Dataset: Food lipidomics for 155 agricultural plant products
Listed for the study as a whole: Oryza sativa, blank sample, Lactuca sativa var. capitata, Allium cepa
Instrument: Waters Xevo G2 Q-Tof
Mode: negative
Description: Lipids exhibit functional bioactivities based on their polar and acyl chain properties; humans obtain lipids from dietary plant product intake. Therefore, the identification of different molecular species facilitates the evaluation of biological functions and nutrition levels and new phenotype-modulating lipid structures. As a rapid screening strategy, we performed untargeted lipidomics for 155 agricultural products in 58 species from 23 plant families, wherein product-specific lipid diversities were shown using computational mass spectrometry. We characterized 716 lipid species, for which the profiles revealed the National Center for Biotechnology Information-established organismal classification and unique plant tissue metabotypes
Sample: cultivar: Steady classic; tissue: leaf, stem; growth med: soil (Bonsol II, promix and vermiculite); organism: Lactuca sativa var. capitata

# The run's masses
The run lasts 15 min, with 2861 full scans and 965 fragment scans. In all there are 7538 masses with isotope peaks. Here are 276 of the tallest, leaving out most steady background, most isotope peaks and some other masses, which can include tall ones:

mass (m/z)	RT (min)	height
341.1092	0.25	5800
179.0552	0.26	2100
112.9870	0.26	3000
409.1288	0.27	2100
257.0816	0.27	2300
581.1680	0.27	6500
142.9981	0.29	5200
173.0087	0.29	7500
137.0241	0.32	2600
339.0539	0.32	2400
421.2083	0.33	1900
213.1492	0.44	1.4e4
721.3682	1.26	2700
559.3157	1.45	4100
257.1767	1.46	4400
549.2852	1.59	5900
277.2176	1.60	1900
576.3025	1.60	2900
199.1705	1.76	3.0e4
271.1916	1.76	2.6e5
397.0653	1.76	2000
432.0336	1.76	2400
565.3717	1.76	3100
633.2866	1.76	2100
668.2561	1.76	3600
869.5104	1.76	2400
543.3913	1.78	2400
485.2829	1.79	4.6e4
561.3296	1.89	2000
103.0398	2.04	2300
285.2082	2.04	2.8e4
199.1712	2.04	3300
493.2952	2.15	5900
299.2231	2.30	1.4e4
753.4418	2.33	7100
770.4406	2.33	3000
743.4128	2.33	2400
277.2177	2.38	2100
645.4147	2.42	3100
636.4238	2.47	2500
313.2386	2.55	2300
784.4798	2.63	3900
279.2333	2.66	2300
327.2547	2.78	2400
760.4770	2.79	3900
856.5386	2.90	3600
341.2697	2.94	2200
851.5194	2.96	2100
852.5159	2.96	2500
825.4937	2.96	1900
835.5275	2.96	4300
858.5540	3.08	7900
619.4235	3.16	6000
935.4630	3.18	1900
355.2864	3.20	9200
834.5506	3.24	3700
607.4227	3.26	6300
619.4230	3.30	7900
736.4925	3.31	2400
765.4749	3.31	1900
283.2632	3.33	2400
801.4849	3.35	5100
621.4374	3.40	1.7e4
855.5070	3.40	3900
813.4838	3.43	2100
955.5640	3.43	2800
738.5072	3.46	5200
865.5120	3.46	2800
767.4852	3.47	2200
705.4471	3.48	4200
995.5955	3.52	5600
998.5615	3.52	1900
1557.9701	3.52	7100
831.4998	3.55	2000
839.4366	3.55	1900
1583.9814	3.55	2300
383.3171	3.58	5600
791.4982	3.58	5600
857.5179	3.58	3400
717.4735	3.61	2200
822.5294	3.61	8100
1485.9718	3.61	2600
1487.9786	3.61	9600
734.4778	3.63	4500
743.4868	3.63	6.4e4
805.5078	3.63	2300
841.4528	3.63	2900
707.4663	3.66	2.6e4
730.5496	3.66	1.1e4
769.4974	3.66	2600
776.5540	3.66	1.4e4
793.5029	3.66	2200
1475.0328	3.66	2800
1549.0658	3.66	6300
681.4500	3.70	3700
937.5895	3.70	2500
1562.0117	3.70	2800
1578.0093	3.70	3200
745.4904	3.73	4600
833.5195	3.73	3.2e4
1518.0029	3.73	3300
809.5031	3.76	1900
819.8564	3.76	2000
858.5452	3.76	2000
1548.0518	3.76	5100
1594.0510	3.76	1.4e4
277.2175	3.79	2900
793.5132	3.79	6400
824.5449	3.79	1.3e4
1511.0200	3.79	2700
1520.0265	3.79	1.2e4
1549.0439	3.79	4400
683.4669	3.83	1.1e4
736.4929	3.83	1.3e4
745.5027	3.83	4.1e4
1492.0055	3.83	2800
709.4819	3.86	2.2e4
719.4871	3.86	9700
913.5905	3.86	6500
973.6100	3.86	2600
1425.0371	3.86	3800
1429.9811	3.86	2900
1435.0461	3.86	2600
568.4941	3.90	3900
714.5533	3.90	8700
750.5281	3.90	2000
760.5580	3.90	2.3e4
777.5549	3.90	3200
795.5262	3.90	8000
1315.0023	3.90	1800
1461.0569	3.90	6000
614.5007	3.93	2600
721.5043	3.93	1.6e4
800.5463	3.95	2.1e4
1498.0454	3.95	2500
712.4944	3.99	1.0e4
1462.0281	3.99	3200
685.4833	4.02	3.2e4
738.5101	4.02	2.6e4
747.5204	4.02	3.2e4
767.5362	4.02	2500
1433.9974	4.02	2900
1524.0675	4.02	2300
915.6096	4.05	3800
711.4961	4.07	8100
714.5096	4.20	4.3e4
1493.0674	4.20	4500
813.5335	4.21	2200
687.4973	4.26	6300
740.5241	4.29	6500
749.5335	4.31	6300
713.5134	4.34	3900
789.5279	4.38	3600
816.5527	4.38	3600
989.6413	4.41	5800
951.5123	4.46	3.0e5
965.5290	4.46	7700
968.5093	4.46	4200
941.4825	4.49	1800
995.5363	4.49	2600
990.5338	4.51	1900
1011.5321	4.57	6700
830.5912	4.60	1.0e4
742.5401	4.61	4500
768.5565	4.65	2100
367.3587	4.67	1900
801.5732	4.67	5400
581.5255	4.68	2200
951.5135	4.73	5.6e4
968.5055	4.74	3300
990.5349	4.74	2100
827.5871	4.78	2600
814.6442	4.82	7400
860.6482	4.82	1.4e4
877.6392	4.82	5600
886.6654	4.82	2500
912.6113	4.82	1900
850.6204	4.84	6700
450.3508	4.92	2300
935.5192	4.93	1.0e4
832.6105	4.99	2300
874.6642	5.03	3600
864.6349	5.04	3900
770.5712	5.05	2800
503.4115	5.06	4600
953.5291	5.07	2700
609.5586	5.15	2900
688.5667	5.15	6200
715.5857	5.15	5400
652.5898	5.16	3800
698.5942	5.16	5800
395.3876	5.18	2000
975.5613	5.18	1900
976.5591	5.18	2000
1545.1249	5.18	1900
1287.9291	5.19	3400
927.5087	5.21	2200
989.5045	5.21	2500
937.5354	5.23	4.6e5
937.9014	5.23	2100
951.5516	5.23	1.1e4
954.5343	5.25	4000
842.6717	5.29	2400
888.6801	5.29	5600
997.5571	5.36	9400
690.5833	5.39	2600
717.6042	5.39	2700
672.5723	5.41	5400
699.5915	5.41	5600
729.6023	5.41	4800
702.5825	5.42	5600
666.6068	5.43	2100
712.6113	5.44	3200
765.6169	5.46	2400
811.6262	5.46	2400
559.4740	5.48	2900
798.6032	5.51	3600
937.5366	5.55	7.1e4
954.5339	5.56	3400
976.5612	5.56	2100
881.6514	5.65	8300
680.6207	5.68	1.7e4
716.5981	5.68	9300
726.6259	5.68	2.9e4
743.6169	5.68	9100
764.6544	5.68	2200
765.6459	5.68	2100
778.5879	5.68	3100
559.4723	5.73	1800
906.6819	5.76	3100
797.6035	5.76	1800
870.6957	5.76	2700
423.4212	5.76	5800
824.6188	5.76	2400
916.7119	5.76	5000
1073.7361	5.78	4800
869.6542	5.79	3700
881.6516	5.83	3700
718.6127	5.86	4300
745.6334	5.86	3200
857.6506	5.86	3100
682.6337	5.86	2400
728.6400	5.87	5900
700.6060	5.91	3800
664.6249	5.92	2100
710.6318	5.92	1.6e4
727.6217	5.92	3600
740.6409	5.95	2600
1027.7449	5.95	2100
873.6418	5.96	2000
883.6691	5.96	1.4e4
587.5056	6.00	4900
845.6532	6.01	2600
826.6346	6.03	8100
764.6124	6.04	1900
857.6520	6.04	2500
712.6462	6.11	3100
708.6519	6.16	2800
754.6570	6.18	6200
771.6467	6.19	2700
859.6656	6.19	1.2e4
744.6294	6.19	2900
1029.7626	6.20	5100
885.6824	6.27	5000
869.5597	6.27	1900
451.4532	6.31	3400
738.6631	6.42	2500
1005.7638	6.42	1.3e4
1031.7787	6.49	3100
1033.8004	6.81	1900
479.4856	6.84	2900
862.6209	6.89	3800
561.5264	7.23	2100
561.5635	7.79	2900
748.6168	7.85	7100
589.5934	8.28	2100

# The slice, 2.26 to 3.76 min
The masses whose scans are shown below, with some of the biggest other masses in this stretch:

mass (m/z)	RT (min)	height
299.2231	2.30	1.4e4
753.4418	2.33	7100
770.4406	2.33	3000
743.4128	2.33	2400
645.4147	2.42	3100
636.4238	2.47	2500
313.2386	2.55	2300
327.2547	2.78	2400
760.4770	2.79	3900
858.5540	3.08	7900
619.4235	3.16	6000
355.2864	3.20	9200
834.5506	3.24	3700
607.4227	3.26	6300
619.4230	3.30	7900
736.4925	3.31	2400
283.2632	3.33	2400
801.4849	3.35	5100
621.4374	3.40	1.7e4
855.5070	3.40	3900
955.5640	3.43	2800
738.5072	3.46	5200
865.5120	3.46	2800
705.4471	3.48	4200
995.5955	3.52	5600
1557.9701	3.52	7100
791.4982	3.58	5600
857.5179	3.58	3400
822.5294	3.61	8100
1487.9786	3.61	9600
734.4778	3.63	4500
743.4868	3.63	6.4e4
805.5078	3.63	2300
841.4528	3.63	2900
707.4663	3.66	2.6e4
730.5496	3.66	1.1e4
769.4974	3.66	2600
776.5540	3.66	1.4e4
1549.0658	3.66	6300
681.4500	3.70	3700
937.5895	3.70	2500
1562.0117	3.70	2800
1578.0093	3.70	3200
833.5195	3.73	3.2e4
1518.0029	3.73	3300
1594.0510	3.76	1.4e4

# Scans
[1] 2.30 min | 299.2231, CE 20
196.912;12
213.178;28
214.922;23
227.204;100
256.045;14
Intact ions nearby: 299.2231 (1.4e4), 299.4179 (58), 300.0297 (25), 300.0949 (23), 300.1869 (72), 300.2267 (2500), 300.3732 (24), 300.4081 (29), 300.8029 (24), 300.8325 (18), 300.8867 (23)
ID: Likely formula C17H32O4 ([M-H]-, ion C17H31O4-).
Assigned peaks:
- 227.204 C14H27O2- loss of C3H4O2

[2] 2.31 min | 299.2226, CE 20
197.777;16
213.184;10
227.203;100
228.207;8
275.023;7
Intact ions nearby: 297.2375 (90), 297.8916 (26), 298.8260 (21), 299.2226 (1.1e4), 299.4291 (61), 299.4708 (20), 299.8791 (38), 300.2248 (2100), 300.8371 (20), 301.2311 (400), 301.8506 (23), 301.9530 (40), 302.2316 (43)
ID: Likely formula C17H32O4 ([M-H]-, ion C17H31O4-).
Chance of each structure for C17H32O4 [M-H]-:
- 3-tetradecanoyloxypropanoic acid, CCCCCCCCCCCCCC(=O)OCCC(=O)O (0.07)
- 2-tetradecanoyloxypropanoic acid, CCCCCCCCCCCCCC(=O)OC(C)C(=O)O (0.04)
- none of these (0.89)
Assigned peaks:
- 213.184 C13H25O2- loss of C4H6O2
- 227.203 C14H27O2- loss of C3H4O2

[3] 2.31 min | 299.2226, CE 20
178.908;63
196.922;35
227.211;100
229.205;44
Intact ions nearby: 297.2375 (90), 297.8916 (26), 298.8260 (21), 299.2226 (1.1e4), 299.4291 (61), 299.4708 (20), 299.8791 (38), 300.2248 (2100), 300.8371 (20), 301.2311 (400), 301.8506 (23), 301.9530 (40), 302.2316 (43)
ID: Best ion formula, uncertain: C17H31O4-. Some main peaks are unassigned, so the spectrum may be mixed.

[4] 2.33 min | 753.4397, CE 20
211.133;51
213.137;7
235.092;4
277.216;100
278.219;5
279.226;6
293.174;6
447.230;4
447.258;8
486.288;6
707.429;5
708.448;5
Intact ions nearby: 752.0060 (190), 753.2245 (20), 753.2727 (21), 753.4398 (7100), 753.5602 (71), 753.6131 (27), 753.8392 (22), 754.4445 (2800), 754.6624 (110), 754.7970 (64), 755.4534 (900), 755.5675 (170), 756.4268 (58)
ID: Candidate ion formulas, none certain: C35H65N2O15-, score 0.10.

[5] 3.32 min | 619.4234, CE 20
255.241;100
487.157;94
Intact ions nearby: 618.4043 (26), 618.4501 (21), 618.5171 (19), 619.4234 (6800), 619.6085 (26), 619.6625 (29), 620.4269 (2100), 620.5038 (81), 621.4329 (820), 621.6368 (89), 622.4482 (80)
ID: Best ion formula, uncertain: C36H59O8-. This scan alone may not settle the call. Some main peaks are unassigned, so the spectrum may be mixed.

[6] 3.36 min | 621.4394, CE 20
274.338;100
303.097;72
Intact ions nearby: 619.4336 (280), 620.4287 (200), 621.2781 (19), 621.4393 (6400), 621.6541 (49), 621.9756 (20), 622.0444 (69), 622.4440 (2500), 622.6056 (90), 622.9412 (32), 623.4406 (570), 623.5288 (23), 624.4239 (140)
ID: Best ion formula, uncertain: C36H61O8-. This scan alone may not settle the call. Some main peaks are unassigned, so the spectrum may be mixed.

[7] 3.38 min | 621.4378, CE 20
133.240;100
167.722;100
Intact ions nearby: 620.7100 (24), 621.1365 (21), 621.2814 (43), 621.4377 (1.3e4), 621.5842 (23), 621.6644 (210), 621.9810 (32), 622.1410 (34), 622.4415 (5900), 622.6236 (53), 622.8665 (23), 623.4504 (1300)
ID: Best ion formula, uncertain: C36H61O8-. This scan alone may not settle the call. Some main peaks are unassigned, so the spectrum may be mixed.

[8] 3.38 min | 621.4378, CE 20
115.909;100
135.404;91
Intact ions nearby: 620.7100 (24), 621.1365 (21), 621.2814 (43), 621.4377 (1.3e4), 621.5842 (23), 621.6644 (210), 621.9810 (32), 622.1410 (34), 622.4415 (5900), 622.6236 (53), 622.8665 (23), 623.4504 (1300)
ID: Best ion formula, uncertain: C36H61O8-. This scan alone may not settle the call. Some main peaks are unassigned, so the spectrum may be mixed.

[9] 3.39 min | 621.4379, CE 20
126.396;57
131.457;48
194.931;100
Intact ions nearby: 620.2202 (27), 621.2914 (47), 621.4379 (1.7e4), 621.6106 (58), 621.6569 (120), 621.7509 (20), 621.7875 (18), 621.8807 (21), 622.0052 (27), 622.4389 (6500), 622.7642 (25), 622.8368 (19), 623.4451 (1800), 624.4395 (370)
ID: Best ion formula, uncertain: C36H61O8-. This scan alone may not settle the call. Some main peaks are unassigned, so the spectrum may be mixed.

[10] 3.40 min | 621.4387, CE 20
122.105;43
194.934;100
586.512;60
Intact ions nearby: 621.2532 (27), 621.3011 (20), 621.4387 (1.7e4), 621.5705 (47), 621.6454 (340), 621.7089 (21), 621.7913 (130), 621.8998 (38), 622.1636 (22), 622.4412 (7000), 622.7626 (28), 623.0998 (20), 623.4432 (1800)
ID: Best ion formula, uncertain: C36H61O8-. This scan alone may not settle the call. Some main peaks are unassigned, so the spectrum may be mixed.

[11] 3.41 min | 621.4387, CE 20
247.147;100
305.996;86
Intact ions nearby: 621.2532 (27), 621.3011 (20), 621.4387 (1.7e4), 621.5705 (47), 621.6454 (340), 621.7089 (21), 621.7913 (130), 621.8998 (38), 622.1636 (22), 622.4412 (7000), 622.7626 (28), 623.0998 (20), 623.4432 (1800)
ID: Best ion formula, uncertain: C36H61O8-. This scan alone may not settle the call.

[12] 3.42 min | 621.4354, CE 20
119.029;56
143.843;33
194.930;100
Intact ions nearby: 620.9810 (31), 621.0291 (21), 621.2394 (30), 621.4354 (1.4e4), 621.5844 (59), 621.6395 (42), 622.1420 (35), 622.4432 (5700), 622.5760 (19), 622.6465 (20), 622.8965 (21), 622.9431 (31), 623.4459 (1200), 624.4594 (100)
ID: Best ion formula, uncertain: C36H61O8-. This scan alone may not settle the call. Some main peaks are unassigned, so the spectrum may be mixed.

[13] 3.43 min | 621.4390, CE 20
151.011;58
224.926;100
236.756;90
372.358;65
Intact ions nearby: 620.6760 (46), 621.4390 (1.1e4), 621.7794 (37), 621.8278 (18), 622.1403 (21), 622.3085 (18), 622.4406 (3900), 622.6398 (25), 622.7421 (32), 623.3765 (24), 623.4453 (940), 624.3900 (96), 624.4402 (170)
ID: Best ion formula, uncertain: C36H61O8-. This scan alone may not settle the call. Some main peaks are unassigned, so the spectrum may be mixed.

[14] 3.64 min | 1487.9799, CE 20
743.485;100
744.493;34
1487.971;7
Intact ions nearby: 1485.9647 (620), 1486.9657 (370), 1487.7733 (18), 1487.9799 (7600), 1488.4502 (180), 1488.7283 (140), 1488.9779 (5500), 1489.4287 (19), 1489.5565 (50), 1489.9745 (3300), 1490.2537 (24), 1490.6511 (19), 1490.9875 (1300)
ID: Ion formula C80H145O20P2-; adduct and structure open. Another ion of the same compound would help confirm this. Some main peaks are unassigned, so the spectrum may be mixed.

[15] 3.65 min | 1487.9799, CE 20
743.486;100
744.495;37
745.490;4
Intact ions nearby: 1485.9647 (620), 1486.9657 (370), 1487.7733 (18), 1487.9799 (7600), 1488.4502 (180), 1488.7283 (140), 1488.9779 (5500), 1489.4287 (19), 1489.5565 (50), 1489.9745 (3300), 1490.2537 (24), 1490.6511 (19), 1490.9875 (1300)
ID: Ion formula C80H145O20P2-; adduct and structure open. Another ion of the same compound would help confirm this. Some main peaks are unassigned, so the spectrum may be mixed.

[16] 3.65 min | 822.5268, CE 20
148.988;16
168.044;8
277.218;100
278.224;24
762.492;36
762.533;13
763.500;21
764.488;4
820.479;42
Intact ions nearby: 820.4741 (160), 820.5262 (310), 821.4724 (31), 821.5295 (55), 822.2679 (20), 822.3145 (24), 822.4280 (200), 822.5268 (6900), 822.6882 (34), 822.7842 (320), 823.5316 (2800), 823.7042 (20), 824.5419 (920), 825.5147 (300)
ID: Likely formula C44H76NO8P ([M+HCOO]-, ion C45H77NO10P-). Likely class: Glycerophospholipids.
Assigned peaks:
- 168.044 C4H11NO4P-
- 277.218 C18H29O2-
- 763.500 C43H72O9P- loss of C2H5NO
- 764.488 C42H71NO9P- loss of C3H6O

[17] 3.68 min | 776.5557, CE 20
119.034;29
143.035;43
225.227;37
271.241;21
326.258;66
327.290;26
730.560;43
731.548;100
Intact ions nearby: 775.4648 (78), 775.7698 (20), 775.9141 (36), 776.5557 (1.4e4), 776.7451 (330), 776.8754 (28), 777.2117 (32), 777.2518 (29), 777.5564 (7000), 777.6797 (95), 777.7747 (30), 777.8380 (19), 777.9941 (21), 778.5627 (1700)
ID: Best ion formula, uncertain: C41H78NO12-.

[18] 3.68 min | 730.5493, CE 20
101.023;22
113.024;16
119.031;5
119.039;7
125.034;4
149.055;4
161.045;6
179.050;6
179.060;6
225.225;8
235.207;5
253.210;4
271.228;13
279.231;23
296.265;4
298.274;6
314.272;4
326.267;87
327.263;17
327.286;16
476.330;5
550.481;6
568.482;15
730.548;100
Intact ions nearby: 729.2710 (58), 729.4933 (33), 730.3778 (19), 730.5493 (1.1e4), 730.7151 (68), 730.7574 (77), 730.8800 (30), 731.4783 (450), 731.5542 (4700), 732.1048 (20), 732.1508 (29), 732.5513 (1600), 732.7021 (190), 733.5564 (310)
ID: Ion formula C40H76NO10-; adduct and structure open. This scan alone may not settle the call.

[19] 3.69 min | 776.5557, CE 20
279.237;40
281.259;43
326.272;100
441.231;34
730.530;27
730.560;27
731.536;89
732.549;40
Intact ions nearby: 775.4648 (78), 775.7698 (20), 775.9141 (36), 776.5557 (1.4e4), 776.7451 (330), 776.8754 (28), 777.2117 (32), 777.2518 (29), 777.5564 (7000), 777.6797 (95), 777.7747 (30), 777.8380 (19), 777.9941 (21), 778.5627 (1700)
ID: Ion formula C41H78NO12-; adduct and structure open. This scan alone may not settle the call.
Assigned peaks:
- 326.272 C19H36NO3-
- 441.231 C19H37O11-
- 731.536 C40H75O11- loss of CH3NO

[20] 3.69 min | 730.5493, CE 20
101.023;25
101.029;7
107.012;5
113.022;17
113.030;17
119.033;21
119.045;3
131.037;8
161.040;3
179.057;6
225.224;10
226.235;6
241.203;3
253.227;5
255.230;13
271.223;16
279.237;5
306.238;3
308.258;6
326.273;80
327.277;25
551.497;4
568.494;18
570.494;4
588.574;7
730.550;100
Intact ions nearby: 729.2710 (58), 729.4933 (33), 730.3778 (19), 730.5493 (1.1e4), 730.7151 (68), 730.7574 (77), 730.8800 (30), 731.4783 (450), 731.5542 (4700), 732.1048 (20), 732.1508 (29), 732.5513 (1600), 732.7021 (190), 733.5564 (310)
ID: Best ion formula, uncertain: C40H76NO10-. This scan alone may not settle the call.

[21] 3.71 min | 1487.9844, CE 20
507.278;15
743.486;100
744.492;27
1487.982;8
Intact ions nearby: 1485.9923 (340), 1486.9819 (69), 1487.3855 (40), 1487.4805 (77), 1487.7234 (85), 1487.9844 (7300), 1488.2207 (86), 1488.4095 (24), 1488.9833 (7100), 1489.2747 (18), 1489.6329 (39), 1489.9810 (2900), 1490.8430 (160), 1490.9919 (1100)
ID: Ion formula C80H145O20P2-; adduct and structure open. Another ion of the same compound would help confirm this. Some main peaks are unassigned, so the spectrum may be mixed.

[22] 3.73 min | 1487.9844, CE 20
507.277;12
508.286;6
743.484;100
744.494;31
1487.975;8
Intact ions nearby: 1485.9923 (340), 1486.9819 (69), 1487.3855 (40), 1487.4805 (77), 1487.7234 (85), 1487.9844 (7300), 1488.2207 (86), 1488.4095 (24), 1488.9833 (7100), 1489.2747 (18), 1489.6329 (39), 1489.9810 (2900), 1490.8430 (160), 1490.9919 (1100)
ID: Ion formula C80H145O20P2-; adduct and structure open. Another ion of the same compound would help confirm this. Some main peaks are unassigned, so the spectrum may be mixed.

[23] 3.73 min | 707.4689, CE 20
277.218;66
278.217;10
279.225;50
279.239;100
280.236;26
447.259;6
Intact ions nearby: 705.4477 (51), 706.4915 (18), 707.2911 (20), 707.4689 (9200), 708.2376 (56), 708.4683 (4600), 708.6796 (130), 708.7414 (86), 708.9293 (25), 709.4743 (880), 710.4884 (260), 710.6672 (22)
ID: Ion formula C40H68O8P-; adduct and structure open. Likely class: Glycerophospholipids. This scan alone may not settle the call.
Assigned peaks:
- 277.218 C18H29O2-

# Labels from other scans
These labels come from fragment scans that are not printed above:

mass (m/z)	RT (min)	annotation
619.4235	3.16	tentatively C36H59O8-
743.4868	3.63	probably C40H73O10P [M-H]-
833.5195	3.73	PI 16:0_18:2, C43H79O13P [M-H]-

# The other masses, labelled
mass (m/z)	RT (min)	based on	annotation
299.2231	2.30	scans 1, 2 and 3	probably C17H32O4 [M-H]-
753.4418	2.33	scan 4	unlabelled
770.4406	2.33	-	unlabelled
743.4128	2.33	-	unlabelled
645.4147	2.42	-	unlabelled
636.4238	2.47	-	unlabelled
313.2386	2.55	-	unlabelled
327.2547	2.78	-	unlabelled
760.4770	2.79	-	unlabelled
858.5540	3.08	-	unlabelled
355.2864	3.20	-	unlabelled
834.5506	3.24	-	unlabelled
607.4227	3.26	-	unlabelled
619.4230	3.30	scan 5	tentatively C36H59O8- (the spectrum may be mixed)
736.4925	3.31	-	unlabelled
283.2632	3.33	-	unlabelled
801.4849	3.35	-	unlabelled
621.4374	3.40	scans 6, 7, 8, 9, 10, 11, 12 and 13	tentatively C36H61O8- (the spectrum may be mixed)
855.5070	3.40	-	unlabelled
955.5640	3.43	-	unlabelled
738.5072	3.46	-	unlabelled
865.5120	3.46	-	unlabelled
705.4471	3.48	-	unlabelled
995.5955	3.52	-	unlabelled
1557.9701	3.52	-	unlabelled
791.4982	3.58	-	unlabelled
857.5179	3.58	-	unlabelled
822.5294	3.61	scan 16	probably C44H76NO8P [M+HCOO]-
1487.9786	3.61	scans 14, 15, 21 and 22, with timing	probably [2M-H]- of the molecule that gives 743.4868 (C40H73O10P)
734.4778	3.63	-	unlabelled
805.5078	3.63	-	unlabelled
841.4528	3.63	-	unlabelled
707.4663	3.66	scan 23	probably C40H68O8P-
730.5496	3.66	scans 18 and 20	probably C40H76NO10-
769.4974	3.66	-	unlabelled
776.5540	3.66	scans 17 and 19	tentatively C41H78NO12-
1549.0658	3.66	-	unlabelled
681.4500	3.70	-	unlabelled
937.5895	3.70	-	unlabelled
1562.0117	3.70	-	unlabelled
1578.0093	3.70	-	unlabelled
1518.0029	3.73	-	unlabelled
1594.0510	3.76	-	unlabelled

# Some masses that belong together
- At 3.63 min, 2 masses probably come from one molecule, C40H73O10P: 743.4868 [M-H]- and 1487.9786 [2M-H]-.